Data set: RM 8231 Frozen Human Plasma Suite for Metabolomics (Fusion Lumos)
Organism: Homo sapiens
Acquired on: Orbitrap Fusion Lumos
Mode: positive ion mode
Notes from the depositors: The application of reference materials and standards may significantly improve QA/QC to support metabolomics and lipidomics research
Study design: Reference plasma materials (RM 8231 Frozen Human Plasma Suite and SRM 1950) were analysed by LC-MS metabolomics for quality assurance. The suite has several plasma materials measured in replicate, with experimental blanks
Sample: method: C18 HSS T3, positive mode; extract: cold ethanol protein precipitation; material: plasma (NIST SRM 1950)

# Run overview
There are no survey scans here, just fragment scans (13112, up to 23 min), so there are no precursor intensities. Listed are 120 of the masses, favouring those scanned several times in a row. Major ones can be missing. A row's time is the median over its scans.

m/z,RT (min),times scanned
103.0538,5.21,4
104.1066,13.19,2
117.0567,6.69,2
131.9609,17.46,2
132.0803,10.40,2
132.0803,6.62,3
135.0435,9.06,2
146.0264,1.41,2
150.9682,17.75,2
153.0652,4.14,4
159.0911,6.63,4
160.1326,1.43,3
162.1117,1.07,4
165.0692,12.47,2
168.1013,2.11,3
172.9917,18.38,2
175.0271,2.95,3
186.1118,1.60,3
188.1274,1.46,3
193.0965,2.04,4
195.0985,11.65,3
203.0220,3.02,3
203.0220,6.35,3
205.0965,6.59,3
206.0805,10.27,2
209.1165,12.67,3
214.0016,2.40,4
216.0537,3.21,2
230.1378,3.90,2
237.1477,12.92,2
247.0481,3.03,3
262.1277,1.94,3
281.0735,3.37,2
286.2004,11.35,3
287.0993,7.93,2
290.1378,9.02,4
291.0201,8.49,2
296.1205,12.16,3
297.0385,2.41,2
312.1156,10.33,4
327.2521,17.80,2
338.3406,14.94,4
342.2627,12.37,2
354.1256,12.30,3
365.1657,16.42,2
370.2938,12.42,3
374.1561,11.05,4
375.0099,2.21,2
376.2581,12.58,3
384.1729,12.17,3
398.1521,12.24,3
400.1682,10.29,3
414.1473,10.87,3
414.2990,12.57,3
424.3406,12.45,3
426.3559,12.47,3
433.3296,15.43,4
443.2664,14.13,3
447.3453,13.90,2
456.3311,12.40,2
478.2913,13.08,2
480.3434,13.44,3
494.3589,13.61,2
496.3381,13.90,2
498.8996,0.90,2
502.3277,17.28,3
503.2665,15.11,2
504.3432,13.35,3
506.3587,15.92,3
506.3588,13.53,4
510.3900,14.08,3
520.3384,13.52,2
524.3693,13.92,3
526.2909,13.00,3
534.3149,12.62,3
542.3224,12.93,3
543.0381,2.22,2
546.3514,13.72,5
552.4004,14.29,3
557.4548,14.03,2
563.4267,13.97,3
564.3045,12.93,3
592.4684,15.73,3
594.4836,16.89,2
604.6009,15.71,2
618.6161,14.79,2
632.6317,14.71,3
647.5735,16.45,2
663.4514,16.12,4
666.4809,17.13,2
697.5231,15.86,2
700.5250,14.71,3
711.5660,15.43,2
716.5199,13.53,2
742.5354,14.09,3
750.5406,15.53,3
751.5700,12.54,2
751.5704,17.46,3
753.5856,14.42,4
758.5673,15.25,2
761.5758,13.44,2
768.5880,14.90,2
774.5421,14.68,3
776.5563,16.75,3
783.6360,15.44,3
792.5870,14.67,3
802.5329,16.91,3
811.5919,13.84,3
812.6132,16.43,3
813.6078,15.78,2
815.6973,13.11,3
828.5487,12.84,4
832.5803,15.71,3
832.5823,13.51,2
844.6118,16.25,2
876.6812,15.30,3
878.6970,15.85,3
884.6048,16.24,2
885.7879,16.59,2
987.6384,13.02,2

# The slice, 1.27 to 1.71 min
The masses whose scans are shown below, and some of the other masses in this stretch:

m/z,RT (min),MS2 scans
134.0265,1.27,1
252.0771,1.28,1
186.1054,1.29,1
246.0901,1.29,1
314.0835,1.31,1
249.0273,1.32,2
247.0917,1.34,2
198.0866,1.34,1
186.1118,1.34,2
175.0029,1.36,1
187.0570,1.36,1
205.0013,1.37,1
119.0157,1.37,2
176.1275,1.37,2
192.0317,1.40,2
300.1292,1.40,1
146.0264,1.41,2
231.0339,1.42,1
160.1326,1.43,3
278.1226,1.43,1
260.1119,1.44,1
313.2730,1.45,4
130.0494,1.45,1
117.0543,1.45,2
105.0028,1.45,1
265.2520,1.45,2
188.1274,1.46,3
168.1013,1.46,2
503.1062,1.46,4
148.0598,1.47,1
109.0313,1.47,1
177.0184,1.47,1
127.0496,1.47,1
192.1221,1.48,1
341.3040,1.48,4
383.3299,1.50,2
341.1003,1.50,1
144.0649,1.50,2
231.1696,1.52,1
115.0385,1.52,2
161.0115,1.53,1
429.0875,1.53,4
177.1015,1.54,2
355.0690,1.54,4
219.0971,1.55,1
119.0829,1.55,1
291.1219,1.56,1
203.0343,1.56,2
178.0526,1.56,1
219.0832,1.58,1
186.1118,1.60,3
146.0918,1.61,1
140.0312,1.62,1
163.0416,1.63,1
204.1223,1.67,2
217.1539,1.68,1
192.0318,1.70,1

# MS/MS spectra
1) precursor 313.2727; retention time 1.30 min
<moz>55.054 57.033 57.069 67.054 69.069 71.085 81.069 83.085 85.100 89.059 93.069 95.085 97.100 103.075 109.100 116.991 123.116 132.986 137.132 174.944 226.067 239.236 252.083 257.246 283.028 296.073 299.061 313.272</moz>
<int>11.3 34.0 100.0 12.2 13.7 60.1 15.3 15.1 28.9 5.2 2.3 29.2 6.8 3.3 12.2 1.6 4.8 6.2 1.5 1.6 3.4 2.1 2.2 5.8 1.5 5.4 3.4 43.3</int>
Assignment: Probably MG 16:0, C19H38O4, as [M+H-H2O]+.
Peaks:
  313.272 = C19H37O3+ (precursor)
  257.246 = C16H33O2+
  123.116 = C9H15+
  109.100 = C8H13+
  97.100 = C7H13+
  95.085 = C7H11+
  85.100 = C6H13+
  83.085 = C6H11+
  81.069 = C6H9+
  71.085 = C5H11+
  69.069 = C5H9+
  67.054 = C5H7+
  57.069 = C4H9+
  57.033 = C3H5O+
  55.054 = C4H7+

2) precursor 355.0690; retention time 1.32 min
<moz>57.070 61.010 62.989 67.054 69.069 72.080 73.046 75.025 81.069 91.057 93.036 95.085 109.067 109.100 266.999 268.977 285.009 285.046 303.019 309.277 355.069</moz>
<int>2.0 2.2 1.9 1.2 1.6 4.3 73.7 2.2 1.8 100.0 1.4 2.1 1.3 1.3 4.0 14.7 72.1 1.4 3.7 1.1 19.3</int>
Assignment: Likely siloxane background ion.

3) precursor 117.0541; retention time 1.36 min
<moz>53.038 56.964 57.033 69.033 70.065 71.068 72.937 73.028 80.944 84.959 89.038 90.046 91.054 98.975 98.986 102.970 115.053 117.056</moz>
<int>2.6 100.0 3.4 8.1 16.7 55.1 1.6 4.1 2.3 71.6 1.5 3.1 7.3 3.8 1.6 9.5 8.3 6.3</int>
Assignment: Low-mass fragments fit 69.033 C4H5O+. No confident formula. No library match.

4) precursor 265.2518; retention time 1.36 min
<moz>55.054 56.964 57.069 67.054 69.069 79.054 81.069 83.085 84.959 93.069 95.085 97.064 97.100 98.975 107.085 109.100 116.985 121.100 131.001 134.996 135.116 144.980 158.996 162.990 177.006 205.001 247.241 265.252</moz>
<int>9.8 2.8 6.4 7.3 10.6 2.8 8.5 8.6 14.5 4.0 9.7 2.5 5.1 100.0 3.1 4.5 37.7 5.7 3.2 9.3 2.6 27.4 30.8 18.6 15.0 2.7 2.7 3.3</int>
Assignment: The ion is C18H33O+. Much of the strong signal is not assigned to this ion.

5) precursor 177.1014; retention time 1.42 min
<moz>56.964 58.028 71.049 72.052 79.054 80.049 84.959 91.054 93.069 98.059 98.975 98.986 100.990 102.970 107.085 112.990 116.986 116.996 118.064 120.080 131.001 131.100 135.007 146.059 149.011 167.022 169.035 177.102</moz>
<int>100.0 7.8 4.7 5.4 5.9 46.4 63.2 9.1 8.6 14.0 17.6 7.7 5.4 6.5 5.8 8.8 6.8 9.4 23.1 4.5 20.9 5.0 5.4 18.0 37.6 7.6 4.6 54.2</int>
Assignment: The ion is C10H13N2O+. Much of the strong signal is not assigned to this ion.

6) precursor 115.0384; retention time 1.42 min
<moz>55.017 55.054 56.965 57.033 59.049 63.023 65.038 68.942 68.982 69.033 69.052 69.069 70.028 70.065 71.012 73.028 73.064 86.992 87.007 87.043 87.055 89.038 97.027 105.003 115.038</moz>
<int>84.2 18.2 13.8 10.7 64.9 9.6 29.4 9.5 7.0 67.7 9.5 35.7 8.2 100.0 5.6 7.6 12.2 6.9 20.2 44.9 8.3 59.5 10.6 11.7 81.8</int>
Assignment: Precursor loses CO to 87.043, C2H4 to 87.007, CH2O2 to 69.033, C2H4O2 to 55.017. Low-mass fragments fit 97.027 C5H5O2+, 87.043 C4H7O2+, 87.007 C3H3O3+, 73.028 C3H5O2+, 71.012 C3H3O2+, 70.028 C3H4NO+, 69.033 C4H5O+, 65.038 C5H5+, 63.023 C5H3+, 59.049 C3H7O+, 57.033 C3H5O+, 55.054 C4H7+, 55.017 C3H3O+. No confident formula. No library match.

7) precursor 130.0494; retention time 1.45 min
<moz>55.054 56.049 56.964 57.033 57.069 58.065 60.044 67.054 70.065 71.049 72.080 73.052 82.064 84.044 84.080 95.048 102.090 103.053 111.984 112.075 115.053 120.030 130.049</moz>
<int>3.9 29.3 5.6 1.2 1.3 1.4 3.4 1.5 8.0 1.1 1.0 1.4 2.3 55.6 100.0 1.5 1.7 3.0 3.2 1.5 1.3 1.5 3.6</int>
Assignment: Ion C5H8NO3+, likely [M+H]+ of C5H7NO3; structure open. Much of the strong signal is not assigned to this ion.

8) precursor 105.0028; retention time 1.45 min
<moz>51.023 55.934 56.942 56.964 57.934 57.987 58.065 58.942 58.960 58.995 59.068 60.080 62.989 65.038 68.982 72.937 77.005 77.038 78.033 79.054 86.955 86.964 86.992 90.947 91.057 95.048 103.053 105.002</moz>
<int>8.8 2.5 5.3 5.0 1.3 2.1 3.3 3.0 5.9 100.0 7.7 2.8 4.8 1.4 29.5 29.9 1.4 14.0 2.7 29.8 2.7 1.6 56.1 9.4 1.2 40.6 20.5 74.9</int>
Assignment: Precursor loses H2O to 86.992, 2 H2O to 68.982. No confident formula. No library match.

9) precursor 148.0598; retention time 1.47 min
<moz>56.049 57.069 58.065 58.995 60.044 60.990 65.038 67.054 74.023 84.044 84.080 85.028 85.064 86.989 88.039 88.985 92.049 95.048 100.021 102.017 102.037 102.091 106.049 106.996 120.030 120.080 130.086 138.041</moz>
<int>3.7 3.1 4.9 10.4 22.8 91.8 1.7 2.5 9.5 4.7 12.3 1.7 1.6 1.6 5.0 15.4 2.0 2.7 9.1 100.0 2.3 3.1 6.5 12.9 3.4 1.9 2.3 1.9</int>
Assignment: Ion C5H10NO4+, likely [M+H]+ of C5H9NO4; structure open. Much of the strong signal is not assigned to this ion.

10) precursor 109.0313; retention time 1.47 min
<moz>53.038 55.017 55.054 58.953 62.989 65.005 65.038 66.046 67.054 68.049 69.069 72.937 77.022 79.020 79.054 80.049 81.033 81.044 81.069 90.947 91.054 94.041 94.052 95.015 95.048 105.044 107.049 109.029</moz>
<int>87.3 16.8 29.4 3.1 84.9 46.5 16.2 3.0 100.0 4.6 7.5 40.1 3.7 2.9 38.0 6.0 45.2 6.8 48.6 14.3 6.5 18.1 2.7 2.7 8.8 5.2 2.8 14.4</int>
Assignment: Precursor loses C2H6O to 62.989. No confident formula. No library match.

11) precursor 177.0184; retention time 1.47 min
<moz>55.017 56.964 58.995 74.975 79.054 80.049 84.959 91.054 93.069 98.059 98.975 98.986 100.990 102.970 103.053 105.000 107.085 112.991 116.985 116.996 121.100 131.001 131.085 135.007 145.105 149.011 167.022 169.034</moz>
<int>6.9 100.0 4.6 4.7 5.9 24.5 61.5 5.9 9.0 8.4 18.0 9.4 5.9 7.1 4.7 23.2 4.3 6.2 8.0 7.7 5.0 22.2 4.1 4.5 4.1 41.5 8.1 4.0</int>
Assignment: Reads as calcium adduct ion (CaC4H8N3ONa+).

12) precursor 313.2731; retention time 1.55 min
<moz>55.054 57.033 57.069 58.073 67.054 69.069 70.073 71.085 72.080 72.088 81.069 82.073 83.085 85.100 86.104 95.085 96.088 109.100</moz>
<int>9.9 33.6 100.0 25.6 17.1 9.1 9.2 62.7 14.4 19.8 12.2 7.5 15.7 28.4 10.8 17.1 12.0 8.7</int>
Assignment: Probably MG 16:0, C19H38O4, as [M+H-H2O]+.
Peaks:
  109.100 = C8H13+
  95.085 = C7H11+
  85.100 = C6H13+
  83.085 = C6H11+
  81.069 = C6H9+
  71.085 = C5H11+
  69.069 = C5H9+
  67.054 = C5H7+
  57.069 = C4H9+
  57.033 = C3H5O+
  55.054 = C4H7+

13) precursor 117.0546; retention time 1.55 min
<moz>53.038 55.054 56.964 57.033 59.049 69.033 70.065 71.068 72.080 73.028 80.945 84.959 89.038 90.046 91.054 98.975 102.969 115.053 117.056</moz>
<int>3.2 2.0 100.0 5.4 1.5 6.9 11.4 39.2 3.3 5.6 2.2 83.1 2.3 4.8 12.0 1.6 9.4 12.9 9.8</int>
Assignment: Low-mass fragments fit 73.028 C3H5O2+, 69.033 C4H5O+, 57.033 C3H5O+. No confident formula. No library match.

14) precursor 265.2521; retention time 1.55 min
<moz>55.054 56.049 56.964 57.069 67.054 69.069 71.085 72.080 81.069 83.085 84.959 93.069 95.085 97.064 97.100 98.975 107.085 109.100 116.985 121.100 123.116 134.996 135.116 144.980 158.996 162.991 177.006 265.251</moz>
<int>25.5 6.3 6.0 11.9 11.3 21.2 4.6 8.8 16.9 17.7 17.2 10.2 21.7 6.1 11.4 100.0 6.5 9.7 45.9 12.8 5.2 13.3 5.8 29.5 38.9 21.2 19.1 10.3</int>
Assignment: The ion is C18H33O+. Much of the strong signal is not assigned to this ion.

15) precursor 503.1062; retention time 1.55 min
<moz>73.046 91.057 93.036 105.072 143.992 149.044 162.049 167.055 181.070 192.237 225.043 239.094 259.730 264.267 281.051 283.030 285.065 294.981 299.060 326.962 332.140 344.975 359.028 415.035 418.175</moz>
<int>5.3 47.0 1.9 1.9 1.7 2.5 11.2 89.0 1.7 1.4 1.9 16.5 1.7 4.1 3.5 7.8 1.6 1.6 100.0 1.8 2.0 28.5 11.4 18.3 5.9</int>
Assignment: Likely siloxane background ion.

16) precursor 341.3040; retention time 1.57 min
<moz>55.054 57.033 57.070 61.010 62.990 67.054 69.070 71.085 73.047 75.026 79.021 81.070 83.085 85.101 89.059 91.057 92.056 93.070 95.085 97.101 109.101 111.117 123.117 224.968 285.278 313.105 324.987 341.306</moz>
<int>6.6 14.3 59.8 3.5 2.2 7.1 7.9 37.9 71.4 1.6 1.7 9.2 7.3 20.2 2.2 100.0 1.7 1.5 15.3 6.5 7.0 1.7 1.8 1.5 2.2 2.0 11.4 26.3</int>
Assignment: The ion is C21H41O3+. Much of the strong signal is not assigned to this ion.

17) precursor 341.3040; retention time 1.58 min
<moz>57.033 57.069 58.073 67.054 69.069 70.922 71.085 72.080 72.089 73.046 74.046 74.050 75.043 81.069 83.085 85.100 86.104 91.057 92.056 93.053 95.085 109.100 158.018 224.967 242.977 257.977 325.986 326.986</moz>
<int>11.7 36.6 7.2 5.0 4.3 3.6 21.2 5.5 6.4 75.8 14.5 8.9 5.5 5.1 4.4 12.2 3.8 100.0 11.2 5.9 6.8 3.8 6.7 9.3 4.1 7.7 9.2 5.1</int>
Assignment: The ion is C21H41O3+. A better scan would help confirm this. Much of the strong signal is not assigned to this ion.

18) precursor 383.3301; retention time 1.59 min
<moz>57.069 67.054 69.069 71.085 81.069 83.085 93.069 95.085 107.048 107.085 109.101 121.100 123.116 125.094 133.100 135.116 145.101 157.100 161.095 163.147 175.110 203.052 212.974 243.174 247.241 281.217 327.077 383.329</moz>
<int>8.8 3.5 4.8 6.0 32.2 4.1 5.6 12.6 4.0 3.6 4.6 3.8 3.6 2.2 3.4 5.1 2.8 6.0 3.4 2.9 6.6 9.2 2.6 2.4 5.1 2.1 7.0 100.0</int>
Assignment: Tentatively 3,5-cholestadien-7-one, CC(C)CCCC(C)C1CCC2C3C(=O)C=C4C=CCCC4(C)C3CCC12C or a related isomer (C27H42O, [M+H]+). Class: Steroids and steroid derivatives.
Peaks:
  383.329 = C27H43O+ (precursor)
  247.241 = C18H31+
  175.110 = C12H15O+
  163.147 = C12H19+
  161.095 = C11H13O+
  157.100 = C12H13+
  145.101 = C11H13+
  135.116 = C10H15+
  133.100 = C10H13+
  123.116 = C9H15+
  121.100 = C9H13+
  109.101 = C8H13+
  107.085 = C8H11+
  107.048 = C7H7O+
  95.085 = C7H11+
  93.069 = C7H9+
  83.085 = C6H11+
  81.069 = C6H9+
  71.085 = C5H11+
  69.069 = C5H9+
  67.054 = C5H7+
  57.069 = C4H9+
Candidates for C27H42O [M+H]+, with the chance of each:
  41% 3,5-cholestadien-7-one, CC(C)CCCC(C)C1CCC2C3C(=O)C=C4C=CCCC4(C)C3CCC12C
  20% CC(C)CCCC(C)C1CCC2C3=CC=C4CC(=O)CCC4(C)C3CCC21C
  6% CC(C)CCCC(C)C1CCC2C3=CC(=O)C4CC=CCC4(C)C3CCC21C
  33% something else

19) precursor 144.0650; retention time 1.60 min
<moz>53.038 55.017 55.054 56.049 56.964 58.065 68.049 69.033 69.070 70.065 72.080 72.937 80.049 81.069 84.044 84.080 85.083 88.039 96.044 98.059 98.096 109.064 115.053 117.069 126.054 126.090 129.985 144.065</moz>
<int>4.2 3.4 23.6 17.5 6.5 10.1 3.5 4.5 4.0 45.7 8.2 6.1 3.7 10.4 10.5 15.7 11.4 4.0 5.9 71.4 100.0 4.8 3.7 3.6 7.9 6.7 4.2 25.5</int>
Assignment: The ion is C6H10NO3+.
Peaks:
  144.065 = C6H10NO3+ (precursor)
  126.054 = C6H8NO2+
  98.059 = C5H8NO+
  96.044 = C5H6NO+
  88.039 = C3H6NO2+
  84.044 = C4H6NO+
  72.080 = C4H10N+
  70.065 = C4H8N+
  69.070 = C5H9+
  69.033 = C4H5O+
  58.065 = C3H8N+
  56.049 = C3H6N+
  55.054 = C4H7+
  53.038 = C4H5+

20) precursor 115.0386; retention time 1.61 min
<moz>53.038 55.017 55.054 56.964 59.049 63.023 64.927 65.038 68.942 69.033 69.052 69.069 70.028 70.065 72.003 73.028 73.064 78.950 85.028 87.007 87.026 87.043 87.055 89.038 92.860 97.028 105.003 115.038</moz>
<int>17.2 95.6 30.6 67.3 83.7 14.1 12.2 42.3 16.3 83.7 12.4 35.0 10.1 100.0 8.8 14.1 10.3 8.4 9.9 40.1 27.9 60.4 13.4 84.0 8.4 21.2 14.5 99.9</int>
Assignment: Precursor loses CO to 87.043, C2H4 to 87.007, CH2O2 to 69.033, C2H4O2 to 55.017. Low-mass fragments fit 97.028 C5H5O2+, 87.043 C4H7O2+, 87.007 C3H3O3+, 85.028 C4H5O2+, 73.028 C3H5O2+, 70.028 C3H4NO+, 69.033 C4H5O+, 65.038 C5H5+, 63.023 C5H3+, 59.049 C3H7O+, 55.054 C4H7+, 55.017 C3H3O+, 53.038 C4H5+. No confident formula. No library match.

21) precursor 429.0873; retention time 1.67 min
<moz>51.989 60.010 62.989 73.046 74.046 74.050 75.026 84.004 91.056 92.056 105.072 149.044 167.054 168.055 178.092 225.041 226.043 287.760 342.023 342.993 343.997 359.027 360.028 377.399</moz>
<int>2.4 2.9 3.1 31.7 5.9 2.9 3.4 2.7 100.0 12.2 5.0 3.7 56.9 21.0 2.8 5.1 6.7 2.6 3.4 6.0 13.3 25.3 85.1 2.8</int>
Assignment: Likely siloxane background ion. A better scan would help confirm this.

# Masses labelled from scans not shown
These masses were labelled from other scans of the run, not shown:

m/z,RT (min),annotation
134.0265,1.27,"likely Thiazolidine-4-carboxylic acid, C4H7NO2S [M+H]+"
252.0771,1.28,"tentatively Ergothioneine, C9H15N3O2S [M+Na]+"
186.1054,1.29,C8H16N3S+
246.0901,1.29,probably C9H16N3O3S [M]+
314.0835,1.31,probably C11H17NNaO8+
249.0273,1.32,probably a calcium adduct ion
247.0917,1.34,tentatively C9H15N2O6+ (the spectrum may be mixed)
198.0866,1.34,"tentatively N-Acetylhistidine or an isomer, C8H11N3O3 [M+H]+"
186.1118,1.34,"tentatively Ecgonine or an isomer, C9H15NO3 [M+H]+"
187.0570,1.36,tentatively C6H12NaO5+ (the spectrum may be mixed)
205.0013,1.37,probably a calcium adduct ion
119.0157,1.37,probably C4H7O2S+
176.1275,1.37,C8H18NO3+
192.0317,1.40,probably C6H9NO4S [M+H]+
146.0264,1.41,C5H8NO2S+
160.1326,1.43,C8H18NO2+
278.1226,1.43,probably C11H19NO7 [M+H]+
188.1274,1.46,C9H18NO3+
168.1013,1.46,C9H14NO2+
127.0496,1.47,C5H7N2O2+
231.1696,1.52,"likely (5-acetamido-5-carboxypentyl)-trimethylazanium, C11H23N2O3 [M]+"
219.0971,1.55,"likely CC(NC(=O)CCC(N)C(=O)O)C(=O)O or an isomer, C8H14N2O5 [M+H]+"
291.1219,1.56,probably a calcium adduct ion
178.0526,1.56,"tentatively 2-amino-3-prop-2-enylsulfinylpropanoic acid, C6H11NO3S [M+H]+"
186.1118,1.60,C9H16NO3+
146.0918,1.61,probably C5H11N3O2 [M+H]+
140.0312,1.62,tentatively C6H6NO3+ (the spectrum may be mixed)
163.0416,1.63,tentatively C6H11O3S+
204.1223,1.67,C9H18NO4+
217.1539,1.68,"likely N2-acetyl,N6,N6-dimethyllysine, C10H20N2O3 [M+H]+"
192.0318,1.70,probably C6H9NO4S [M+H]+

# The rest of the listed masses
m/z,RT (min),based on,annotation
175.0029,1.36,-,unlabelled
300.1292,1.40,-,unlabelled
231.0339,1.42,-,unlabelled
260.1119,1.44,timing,probably [M+H-H2O]+ of the molecule that gives 278.1226 (C11H19NO7)
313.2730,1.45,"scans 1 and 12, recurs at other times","likely MG 16:0, C19H38O4 [M+H-H2O]+ (perhaps background, or a peak's tail)"
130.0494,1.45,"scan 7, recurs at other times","probably C5H7NO3 [M+H]+ (the spectrum may be mixed) (perhaps background, or a peak's tail)"
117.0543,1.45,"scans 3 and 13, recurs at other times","unlabelled (perhaps background, or a peak's tail)"
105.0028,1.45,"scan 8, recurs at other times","unlabelled (perhaps background, or a peak's tail)"
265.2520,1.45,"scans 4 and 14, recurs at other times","probably C18H33O+ (the spectrum may be mixed) (perhaps background, or a peak's tail)"
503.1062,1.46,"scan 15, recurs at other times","probably a siloxane background ion (perhaps background, or a peak's tail)"
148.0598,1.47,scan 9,probably C5H9NO4 [M+H]+ (the spectrum may be mixed)
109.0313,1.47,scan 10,unlabelled
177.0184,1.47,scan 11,probably a calcium adduct ion
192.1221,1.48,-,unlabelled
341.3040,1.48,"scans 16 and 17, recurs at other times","probably C21H41O3+ (the spectrum may be mixed) (perhaps background, or a peak's tail)"
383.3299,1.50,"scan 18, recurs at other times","tentatively 3,5-cholestadien-7-one or an isomer, C27H42O [M+H]+ (perhaps background, or a peak's tail)"
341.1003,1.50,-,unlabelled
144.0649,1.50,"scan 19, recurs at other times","C6H10NO3+ (perhaps background, or a peak's tail)"
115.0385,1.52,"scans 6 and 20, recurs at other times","unlabelled (perhaps background, or a peak's tail)"
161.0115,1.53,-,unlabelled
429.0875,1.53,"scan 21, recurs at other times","probably a siloxane background ion (perhaps background, or a peak's tail)"
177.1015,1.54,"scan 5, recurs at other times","probably C10H13N2O+ (the spectrum may be mixed) (perhaps background, or a peak's tail)"
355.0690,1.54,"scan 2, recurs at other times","probably a siloxane background ion (perhaps background, or a peak's tail)"
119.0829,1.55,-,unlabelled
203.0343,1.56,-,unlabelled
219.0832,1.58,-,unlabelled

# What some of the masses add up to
- At 1.43 min, 2 masses probably come from one molecule, C11H19NO7: 278.1226 [M+H]+ and 260.1119 [M+H-H2O]+.